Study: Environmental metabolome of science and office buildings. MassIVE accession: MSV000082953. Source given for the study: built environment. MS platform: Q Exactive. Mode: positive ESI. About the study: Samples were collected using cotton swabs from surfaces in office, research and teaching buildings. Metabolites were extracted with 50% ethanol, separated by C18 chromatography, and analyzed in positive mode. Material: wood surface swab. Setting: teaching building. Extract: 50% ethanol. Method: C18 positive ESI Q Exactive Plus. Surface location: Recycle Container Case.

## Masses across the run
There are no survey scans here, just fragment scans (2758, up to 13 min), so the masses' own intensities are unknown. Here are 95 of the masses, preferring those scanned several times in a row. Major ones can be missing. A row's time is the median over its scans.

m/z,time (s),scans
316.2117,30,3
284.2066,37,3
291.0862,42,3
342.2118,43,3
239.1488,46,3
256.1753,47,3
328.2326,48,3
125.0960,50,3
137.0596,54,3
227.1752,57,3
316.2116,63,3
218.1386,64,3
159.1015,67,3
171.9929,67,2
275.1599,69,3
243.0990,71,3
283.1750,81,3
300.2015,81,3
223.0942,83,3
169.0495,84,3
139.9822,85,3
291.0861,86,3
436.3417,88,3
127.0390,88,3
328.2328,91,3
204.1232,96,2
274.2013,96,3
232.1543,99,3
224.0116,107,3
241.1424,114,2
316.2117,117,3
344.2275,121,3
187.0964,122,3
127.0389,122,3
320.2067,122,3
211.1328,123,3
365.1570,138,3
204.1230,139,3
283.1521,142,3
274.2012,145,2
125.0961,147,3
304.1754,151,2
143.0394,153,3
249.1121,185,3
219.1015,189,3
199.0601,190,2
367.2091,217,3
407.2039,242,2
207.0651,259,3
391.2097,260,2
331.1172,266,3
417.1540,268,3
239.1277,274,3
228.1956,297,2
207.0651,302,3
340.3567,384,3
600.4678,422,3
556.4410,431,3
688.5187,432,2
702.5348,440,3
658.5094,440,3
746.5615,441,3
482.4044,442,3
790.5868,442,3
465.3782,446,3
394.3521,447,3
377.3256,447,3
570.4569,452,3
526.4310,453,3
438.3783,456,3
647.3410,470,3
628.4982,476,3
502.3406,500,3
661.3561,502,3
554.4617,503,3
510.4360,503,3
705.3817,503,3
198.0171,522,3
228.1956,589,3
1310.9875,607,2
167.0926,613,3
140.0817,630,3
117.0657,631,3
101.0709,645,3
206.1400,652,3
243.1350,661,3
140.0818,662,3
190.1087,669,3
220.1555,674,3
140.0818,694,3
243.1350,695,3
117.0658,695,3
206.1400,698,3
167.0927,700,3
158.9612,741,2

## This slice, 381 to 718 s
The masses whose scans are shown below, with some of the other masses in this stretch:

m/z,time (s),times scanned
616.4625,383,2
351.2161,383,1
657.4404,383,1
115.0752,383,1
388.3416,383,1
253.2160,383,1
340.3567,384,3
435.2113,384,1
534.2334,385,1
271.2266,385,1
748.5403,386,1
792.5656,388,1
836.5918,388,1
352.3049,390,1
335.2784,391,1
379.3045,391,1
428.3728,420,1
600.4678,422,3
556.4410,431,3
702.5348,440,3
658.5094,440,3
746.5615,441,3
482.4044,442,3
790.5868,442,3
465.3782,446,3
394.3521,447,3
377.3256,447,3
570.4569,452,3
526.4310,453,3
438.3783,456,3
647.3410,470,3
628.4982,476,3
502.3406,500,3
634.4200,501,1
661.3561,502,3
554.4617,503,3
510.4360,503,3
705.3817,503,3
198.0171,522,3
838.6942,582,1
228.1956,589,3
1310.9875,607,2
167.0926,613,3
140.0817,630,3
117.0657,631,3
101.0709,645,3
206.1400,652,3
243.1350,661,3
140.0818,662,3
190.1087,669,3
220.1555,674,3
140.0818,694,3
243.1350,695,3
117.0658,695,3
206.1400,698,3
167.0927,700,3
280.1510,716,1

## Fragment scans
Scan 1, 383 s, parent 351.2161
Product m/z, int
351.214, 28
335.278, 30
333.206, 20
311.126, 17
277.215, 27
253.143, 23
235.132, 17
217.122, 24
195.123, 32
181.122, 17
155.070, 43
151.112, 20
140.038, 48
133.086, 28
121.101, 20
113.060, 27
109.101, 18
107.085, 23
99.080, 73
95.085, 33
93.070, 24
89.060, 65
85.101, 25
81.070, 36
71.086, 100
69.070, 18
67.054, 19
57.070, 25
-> The ion is C20H31O5+. Estimated probability 0.99.
Peak assignments: 57.070 C4H9+ | 67.054 C5H7+ | 69.070 C5H9+ | 71.086 C5H11+ | 81.070 C6H9+ | 85.101 C6H13+ | 93.070 C7H9+ | 95.085 C7H11+ | 99.080 C6H11O+ | 107.085 C8H11+ | 109.101 C8H13+ | 113.060 C6H9O2+ | 121.101 C9H13+ | 151.112 C10H15O+ | 155.070 C8H11O3+ | 181.122 C11H17O2+ | 195.123 C8H19O5+ | 217.122 C14H17O2+ | 235.132 C14H19O3+ | 253.143 C14H21O4+ (C6H10O lost) | 277.215 C18H29O2+ (C2H2O3 lost) | 333.206 C20H29O4+ (H2O lost) | 351.214 precursor

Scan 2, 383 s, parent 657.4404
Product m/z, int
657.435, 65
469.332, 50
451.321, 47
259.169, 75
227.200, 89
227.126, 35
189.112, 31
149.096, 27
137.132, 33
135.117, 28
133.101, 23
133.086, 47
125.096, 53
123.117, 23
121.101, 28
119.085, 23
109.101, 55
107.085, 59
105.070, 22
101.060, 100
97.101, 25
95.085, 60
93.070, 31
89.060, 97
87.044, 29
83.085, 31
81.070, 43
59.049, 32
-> By mass alone: 149.096 C10H13O+, 137.132 C10H17+, 135.117 C10H15+, 133.101 C10H13+, 133.086 C6H13O3+, 125.096 C8H13O+, 123.117 C9H15+, 121.101 C9H13+, 119.085 C9H11+, 109.101 C8H13+, 107.085 C8H11+, 105.070 C8H9+, 101.060 C5H9O2+, 97.101 C7H13+, 95.085 C7H11+, 93.070 C7H9+, 89.060 C4H9O2+, 87.044 C4H7O2+, 83.085 C6H11+, 81.070 C6H9+, 59.049 C3H7O+. Formula candidates: C33H61N4O9+ 0.13.

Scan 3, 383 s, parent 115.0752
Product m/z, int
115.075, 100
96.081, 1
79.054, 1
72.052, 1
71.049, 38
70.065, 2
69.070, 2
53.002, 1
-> The ion is C6H11O2+. Estimated probability 1.00.
Peak assignments: 69.070 C5H9+ (CH2O2 lost) | 71.049 C4H7O+ (C2H4O lost) | 115.075 precursor

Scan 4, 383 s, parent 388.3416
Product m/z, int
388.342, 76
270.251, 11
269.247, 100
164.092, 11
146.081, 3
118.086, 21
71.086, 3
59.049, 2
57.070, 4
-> Ion C22H46NO4+, likely [M]+ of C22H46NO4; structure open. Estimated probability 0.91.
Peak assignments: 57.070 C4H9+ | 118.086 C5H12NO2+ | 164.092 C6H14NO4+ | 269.247 C17H33O2+ | 388.342 precursor

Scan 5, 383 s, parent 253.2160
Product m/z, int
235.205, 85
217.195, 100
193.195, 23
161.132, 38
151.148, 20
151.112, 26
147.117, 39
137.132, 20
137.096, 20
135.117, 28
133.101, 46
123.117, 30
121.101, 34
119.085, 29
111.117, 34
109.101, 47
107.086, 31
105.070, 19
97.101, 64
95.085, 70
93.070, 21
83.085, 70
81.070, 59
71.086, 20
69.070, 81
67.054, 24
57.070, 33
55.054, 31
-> The ion is C16H29O2+. Estimated probability 1.00. Likely class: Fatty Acyls.
Peak assignments: 55.054 C4H7+ | 57.070 C4H9+ | 67.054 C5H7+ | 69.070 C5H9+ | 71.086 C5H11+ | 81.070 C6H9+ | 83.085 C6H11+ | 93.070 C7H9+ | 95.085 C7H11+ | 97.101 C7H13+ | 105.070 C8H9+ | 107.086 C8H11+ | 109.101 C8H13+ | 111.117 C8H15+ | 119.085 C9H11+ | 121.101 C9H13+ | 123.117 C9H15+ | 133.101 C10H13+ | 135.117 C10H15+ | 137.096 C9H13O+ | 137.132 C10H17+ | 151.112 C10H15O+ | 151.148 C11H19+ | 193.195 C14H25+ (C2H4O2 lost) | 217.195 C16H25+ (2 H2O lost) | 235.205 C16H27O+ (H2O lost)

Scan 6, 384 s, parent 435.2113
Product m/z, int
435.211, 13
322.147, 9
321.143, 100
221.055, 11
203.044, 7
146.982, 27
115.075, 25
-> Ion C18H37NaO8P+, likely [M+Na]+ of C18H37O8P; structure open. Estimated probability 0.98. Likely class: Organic phosphoric acids and derivatives.
Peak assignments: 115.075 C6H11O2+ | 146.982 C2H5NaO4P+ | 203.044 C6H13NaO4P+ | 221.055 C6H15NaO5P+ | 321.143 C12H27NaO6P+ | 435.211 precursor
Possible structures for C18H37O8P [M+Na]+ (probability): bis(2-butoxyethyl) 2-(4-oxobutoxy)ethyl phosphate, CCCCOCCOP(=O)(OCCOCCCC)OCCOCCCC=O, p=0.11 | CCCCOCCOP(=O)(OCCOCCCC)OCCOC(=O)CCC (in silico), p=0.08 | CCCCOCCOP(=O)(OCCOCCCC)OCCOC(=O)C(C)C (in silico), p=0.03 | not listed, p=0.78

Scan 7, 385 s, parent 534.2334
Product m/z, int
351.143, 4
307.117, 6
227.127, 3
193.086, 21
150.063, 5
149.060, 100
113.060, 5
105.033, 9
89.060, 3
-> Ion C27H36NO10+, likely [M+NH4]+ of C27H32O10; structure open. Estimated probability 0.93.
Peak assignments: 105.033 C7H5O+ | 113.060 C6H9O2+ | 149.060 C9H9O2+ | 193.086 C11H13O3+ | 307.117 C16H19O6+
Possible structures for C27H32O10 [M+NH4]+ (probability): O=C(CCCC(=O)OCCOCCOC(=O)c1ccccc1)OCCOCCOC(=O)c1ccccc1 (in silico), p=0.17 | CC(CC(=O)OCCOCCOC(=O)c1ccccc1)C(=O)OCCOCCOC(=O)c1ccccc1 (in silico), p=0.03 | not listed, p=0.80

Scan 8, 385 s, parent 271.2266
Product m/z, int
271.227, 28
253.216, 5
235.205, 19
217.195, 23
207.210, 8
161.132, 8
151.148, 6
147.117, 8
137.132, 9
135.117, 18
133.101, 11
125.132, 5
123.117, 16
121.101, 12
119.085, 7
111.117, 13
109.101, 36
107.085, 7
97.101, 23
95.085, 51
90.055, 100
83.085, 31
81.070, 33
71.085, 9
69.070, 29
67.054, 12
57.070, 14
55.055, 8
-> Ion C16H31O3+, likely [M+H]+ of C16H30O3; structure open. Estimated probability 0.86.
Peak assignments: 55.055 C4H7+ | 57.070 C4H9+ | 67.054 C5H7+ | 69.070 C5H9+ | 71.085 C5H11+ | 81.070 C6H9+ | 83.085 C6H11+ | 95.085 C7H11+ | 97.101 C7H13+ | 107.085 C8H11+ | 109.101 C8H13+ | 111.117 C8H15+ | 119.085 C9H11+ | 121.101 C9H13+ | 123.117 C9H15+ | 125.132 C9H17+ | 133.101 C10H13+ | 135.117 C10H15+ | 137.132 C10H17+ | 147.117 C11H15+ | 151.148 C11H19+ | 207.210 C15H27+ (CH2O2 + H2O lost) | 217.195 C16H25+ (3 H2O lost) | 235.205 C16H27O+ (2 H2O lost) | 253.216 C16H29O2+ (H2O lost) | 271.227 precursor

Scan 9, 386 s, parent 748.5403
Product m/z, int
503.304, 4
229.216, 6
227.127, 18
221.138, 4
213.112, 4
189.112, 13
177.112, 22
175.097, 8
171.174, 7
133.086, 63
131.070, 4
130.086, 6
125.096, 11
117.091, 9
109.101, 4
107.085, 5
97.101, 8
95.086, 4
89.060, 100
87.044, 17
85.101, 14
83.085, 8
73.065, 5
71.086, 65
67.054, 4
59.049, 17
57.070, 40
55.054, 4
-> [M+NH4]+ of C36H74O14; a weak lead is CCCCCCCCCCOCCOCCOCCOCCOCCOCCOCCOCCOCCOCCOCCOCCOCCO or something close to it. Estimated probability 0.51.
Peak assignments: 57.070 C4H9+ | 59.049 C3H7O+ | 71.086 C5H11+ | 73.065 C4H9O+ | 83.085 C6H11+ | 85.101 C6H13+ | 87.044 C4H7O2+ | 89.060 C4H9O2+ | 95.086 C7H11+ | 97.101 C7H13+ | 107.085 C8H11+ | 117.091 C6H13O2+ | 125.096 C8H13O+ | 131.070 C6H11O3+ | 133.086 C6H13O3+ | 171.174 C11H23O+ | 175.097 C8H15O4+ | 177.112 C8H17O4+ | 189.112 C9H17O4+ | 213.112 C11H17O4+ | 221.138 C10H21O5+ | 227.127 C12H19O4+ | 229.216 C14H29O2+ | 503.304 C22H47O12+
Possible structures for C36H74O14 [M+NH4]+ (probability): CCCCCCCCCCOCCOCCOCCOCCOCCOCCOCCOCCOCCOCCOCCOCCOCCO, p=0.38 | not listed, p=0.62

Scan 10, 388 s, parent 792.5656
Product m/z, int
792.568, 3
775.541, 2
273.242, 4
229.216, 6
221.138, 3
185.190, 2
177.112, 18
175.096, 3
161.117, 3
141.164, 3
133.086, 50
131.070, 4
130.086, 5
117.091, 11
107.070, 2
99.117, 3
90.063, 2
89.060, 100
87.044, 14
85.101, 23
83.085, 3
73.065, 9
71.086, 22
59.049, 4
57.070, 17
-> Likely CCCCCCCCCCOCCOCCOCCOCCOCCOCCOCCOCCOCCOCCOCCOCCOCCOCCO or a close isomer (C38H78O15, [M+NH4]+). Estimated probability 0.71. Likely class: Organooxygen compounds.
Peak assignments: 57.070 C4H9+ | 71.086 C5H11+ | 73.065 C4H9O+ | 85.101 C6H13+ | 87.044 C4H7O2+ | 89.060 C4H9O2+ | 117.091 C6H13O2+ | 131.070 C6H11O3+ | 133.086 C6H13O3+ | 177.112 C8H17O4+ | 229.216 C14H29O2+ | 273.242 C16H33O3+ | 792.568 precursor

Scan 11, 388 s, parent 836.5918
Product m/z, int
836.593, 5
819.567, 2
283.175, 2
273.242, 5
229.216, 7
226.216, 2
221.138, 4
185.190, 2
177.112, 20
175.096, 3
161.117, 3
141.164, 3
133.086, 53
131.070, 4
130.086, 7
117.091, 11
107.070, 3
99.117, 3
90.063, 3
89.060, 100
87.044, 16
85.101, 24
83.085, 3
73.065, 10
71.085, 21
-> Ion C40H86NO16+, likely [M+NH4]+ of C40H82O16; structure open. Estimated probability 0.98.
Peak assignments: 71.085 C5H11+ | 73.065 C4H9O+ | 85.101 C6H13+ | 87.044 C4H7O2+ | 89.060 C4H9O2+ | 117.091 C6H13O2+ | 131.070 C6H11O3+ | 133.086 C6H13O3+ | 177.112 C8H17O4+ | 229.216 C14H29O2+ | 273.242 C16H33O3+ | 836.593 precursor
Possible structures for C40H82O16 [M+NH4]+ (probability): CCCCCCCCCCOCCOCCOCCOCCOCCOCCOCCOCCOCCOCCOCCOCCOCCOCCOCCO, p=0.43 | not listed, p=0.57

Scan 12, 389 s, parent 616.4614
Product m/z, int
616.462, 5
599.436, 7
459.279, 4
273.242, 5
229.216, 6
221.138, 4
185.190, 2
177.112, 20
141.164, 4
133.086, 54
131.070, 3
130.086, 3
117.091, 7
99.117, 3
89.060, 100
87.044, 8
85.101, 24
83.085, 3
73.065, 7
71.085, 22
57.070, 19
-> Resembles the [M+NH4]+ spectrum of Polidocanol (CCCCCCCCCCCCOCCOCCOCCOCCOCCOCCOCCOCCOCCO, m/z 600.4681); the precursor differs by +O. Formula C30H62O11, [M+NH4]+. Suggests an extra oxygen (hydroxylated or oxidized form). The link is tentative.
Peak assignments: 57.070 C4H9+ | 71.085 C5H11+ | 73.065 C4H9O+ | 83.085 C6H11+ | 85.101 C6H13+ | 87.044 C4H7O2+ | 89.060 C4H9O2+ | 99.117 C7H15+ | 117.091 C6H13O2+ | 131.070 C6H11O3+ | 133.086 C6H13O3+ | 177.112 C8H17O4+ | 185.190 C12H25O+ | 221.138 C10H21O5+ | 229.216 C14H29O2+ | 273.242 C16H33O3+ | 599.436 C30H63O11+ (NH3 lost) | 616.462 precursor

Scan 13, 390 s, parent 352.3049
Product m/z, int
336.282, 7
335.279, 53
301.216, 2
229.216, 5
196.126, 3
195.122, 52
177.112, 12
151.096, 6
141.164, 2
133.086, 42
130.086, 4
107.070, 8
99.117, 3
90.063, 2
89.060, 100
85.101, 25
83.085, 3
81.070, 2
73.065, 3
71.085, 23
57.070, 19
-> Ion C18H42NO5+, likely [M+NH4]+ of C18H38O5; structure open. Estimated probability 0.97. Likely class: Organooxygen compounds.
Peak assignments: 57.070 C4H9+ | 71.085 C5H11+ | 85.101 C6H13+ | 107.070 C4H11O3+ | 151.096 C6H15O4+ | 195.122 C8H19O5+ | 335.279 C18H39O5+ (NH3 lost)
Possible structures for C18H38O5 [M+NH4]+ (probability): 2-[2-[2-(2-decoxyethoxy)ethoxy]ethoxy]ethanol, CCCCCCCCCCOCCOCCOCCOCCO, p=0.37 | 2-[2-[2-[2-(8-methylnonoxy)ethoxy]ethoxy]ethoxy]ethanol, CC(C)CCCCCCCOCCOCCOCCOCCO, p=0.05 | not listed, p=0.58

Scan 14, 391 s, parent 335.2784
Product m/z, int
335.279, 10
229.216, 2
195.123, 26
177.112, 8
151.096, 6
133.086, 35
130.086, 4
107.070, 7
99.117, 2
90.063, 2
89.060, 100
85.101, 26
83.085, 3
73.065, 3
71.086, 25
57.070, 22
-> Comes out with scan 13, and the two masses fit one molecule, C18H38O5, as [M+NH4]+ there and [M+H]+ here. [M+H]+ of C18H38O5; a weak lead is 2-[2-[2-(2-decoxyethoxy)ethoxy]ethoxy]ethanol, CCCCCCCCCCOCCOCCOCCOCCO or something close to it. Estimated probability 0.70. Likely class: Organooxygen compounds.
Peak assignments: 57.070 C4H9+ | 71.086 C5H11+ | 85.101 C6H13+ | 107.070 C4H11O3+ | 151.096 C6H15O4+ | 195.123 C8H19O5+ | 335.279 precursor

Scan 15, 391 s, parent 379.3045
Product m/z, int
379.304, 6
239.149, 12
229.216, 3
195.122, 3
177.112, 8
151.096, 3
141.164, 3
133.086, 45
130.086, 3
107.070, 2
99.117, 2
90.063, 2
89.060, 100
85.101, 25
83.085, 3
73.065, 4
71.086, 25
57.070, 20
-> The ion is C20H43O6+. Estimated probability 1.00.
Peak assignments: 57.070 C4H9+ | 71.086 C5H11+ | 73.065 C4H9O+ | 85.101 C6H13+ | 89.060 C4H9O2+ | 133.086 C6H13O3+ | 177.112 C8H17O4+ | 239.149 C10H23O6+ | 379.304 precursor

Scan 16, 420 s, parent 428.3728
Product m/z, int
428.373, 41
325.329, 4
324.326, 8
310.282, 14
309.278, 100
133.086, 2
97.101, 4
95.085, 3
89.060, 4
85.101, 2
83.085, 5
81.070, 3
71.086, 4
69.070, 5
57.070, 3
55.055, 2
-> [M]+ of C25H50NO4; a weak lead is CCCCCCCCC=CCCCCCCCC(=O)OCC[N+](C)(CCO)CCO or something close to it. Estimated probability 0.55.
Peak assignments: 69.070 C5H9+ | 71.086 C5H11+ | 83.085 C6H11+ | 309.278 C20H37O2+ | 324.326 C21H42NO+ | 428.373 precursor

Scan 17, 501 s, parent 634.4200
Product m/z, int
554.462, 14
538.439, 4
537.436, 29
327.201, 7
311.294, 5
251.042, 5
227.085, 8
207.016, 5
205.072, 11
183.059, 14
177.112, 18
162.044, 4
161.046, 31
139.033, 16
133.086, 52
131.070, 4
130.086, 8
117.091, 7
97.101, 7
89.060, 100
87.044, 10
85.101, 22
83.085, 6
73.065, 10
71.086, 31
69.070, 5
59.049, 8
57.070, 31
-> Ion C29H64NO11S+, likely [M+NH4]+ of C29H60O11S; structure open. Estimated probability 0.81.
Peak assignments: 57.070 C4H9+ | 59.049 C3H7O+ | 69.070 C5H9+ | 71.086 C5H11+ | 73.065 C4H9O+ | 83.085 C6H11+ | 85.101 C6H13+ | 87.044 C4H7O2+ | 89.060 C4H9O2+ | 97.101 C7H13+ | 117.091 C6H13O2+ | 131.070 C6H11O3+ | 133.086 C6H13O3+ | 177.112 C8H17O4+ | 311.294 C20H39O2+ | 327.201 C14H31O8+ | 537.436 C29H61O8+ (H3NO3S lost)
Possible structures for C29H60O11S [M+NH4]+ (probability): CCCCCCCCCCCCCCCOCCOCCOCCOCCOCCOCCOCCOS(=O)(=O)O (in silico), p=0.15 | not listed, p=0.85

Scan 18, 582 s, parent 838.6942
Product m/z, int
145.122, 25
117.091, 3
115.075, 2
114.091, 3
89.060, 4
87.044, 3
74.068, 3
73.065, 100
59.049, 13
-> By mass alone: 145.122 C8H17O2+, 73.065 C4H9O+, 59.049 C3H7O+.

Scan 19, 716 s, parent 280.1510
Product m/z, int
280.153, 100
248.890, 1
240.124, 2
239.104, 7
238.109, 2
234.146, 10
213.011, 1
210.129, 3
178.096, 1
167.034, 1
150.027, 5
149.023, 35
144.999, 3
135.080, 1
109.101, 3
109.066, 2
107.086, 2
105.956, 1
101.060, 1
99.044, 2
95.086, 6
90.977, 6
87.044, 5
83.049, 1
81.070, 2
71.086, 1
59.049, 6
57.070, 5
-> Mass differences fit CH2O2 to 234.146. By mass alone: 109.101 C8H13+, 95.086 C7H11+, 87.044 C4H7O2+, 81.070 C6H9+, 59.049 C3H7O+, 57.070 C4H9+.

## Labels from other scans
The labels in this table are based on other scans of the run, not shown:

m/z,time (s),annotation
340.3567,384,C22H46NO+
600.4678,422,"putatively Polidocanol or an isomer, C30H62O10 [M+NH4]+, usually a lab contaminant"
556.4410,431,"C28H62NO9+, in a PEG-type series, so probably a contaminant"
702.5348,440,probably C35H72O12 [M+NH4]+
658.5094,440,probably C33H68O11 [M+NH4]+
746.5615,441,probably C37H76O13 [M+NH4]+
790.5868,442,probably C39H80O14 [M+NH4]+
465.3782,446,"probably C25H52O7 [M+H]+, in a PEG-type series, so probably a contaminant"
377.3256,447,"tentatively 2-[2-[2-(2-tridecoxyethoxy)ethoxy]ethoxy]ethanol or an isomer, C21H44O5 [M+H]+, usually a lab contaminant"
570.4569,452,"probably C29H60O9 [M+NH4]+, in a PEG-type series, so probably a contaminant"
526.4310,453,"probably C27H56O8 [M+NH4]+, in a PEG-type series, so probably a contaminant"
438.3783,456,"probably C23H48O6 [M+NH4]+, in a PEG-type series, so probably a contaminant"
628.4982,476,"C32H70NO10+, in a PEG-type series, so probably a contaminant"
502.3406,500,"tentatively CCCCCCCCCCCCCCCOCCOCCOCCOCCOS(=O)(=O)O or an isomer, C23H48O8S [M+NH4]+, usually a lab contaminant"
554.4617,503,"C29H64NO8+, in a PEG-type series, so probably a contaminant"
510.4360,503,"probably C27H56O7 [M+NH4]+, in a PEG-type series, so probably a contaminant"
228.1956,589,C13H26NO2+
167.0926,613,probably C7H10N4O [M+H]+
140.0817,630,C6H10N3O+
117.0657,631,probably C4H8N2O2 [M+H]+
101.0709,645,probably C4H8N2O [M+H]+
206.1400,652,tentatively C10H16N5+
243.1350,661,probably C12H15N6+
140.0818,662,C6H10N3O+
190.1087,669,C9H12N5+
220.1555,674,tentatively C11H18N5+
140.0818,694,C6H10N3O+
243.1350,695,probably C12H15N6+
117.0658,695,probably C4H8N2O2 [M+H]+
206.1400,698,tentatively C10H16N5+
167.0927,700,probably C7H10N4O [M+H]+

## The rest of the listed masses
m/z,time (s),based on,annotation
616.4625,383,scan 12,"probably C30H62O11 [M+NH4]+, in a PEG-type series, so probably a contaminant"
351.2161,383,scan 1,C20H31O5+
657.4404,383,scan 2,not assigned
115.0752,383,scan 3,C6H11O2+
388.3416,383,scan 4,probably C22H46NO4 [M]+
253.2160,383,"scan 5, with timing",probably [M+H-H2O]+ of the molecule that gives 271.2266 (C16H30O3)
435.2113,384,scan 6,probably C18H37O8P [M+Na]+
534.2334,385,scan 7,probably C27H32O10 [M+NH4]+
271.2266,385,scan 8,probably C16H30O3 [M+H]+
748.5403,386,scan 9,"tentatively CCCCCCCCCCOCCOCCOCCOCCOCCOCCOCCOCCOCCOCCOCCOCCOCCO or an isomer, C36H74O14 [M+NH4]+, usually a lab contaminant"
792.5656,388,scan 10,"likely CCCCCCCCCCOCCOCCOCCOCCOCCOCCOCCOCCOCCOCCOCCOCCOCCOCCO or an isomer, C38H78O15 [M+NH4]+, usually a lab contaminant"
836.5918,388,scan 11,probably C40H82O16 [M+NH4]+
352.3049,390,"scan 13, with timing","probably [M+NH4]+ of the molecule that gives 335.2784 (C18H38O5), usually a lab contaminant"
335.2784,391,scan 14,"tentatively 2-[2-[2-(2-decoxyethoxy)ethoxy]ethoxy]ethanol or an isomer, C18H38O5 [M+H]+, usually a lab contaminant"
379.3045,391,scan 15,"C20H43O6+, in a PEG-type series, so probably a contaminant"
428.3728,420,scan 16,"tentatively CCCCCCCCC=CCCCCCCCC(=O)OCC[N+](C)(CCO)CCO or an isomer, C25H50NO4 [M]+, usually a lab contaminant"
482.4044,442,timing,"probably [M+NH4]+ of the molecule that gives 465.3782 (C25H52O7), in a PEG-type series, so probably a contaminant"
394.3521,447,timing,"probably [M+NH4]+ of the molecule that gives 377.3256 (C21H44O5), usually a lab contaminant"
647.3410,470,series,"probably a PEG-type polymer or detergent, one of a series 44.026 Da apart in neutral mass"
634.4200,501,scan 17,probably C29H60O11S [M+NH4]+
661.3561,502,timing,probably [M+2Na-H]+ of the molecule that gives 634.4200 (C29H60O11S)
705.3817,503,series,"probably a PEG-type polymer or detergent, one of a series 44.026 Da apart in neutral mass"
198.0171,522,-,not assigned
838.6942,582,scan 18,not assigned
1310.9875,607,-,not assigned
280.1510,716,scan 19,not assigned

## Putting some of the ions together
- At 385 s, 2 masses probably come from one molecule, C16H30O3: 271.2266 [M+H]+ and 253.2160 [M+H-H2O]+.
- At 391 s, 2 masses probably come from one molecule, tentatively 2-[2-[2-(2-decoxyethoxy)ethoxy]ethoxy]ethanol or an isomer (C18H38O5), usually a lab contaminant: 335.2784 [M+H]+ and 352.3049 [M+NH4]+.
- At 446 s, 2 masses probably come from one molecule, C25H52O7, in a PEG-type series, so probably a contaminant: 465.3782 [M+H]+ and 482.4044 [M+NH4]+.
- At 447 s, 2 masses probably come from one molecule, tentatively 2-[2-[2-(2-tridecoxyethoxy)ethoxy]ethoxy]ethanol or an isomer (C21H44O5), usually a lab contaminant: 377.3256 [M+H]+ and 394.3521 [M+NH4]+.
- At 501 s, 2 masses probably come from one molecule, C29H60O11S: 634.4200 [M+NH4]+ and 661.3561 [M+2Na-H]+.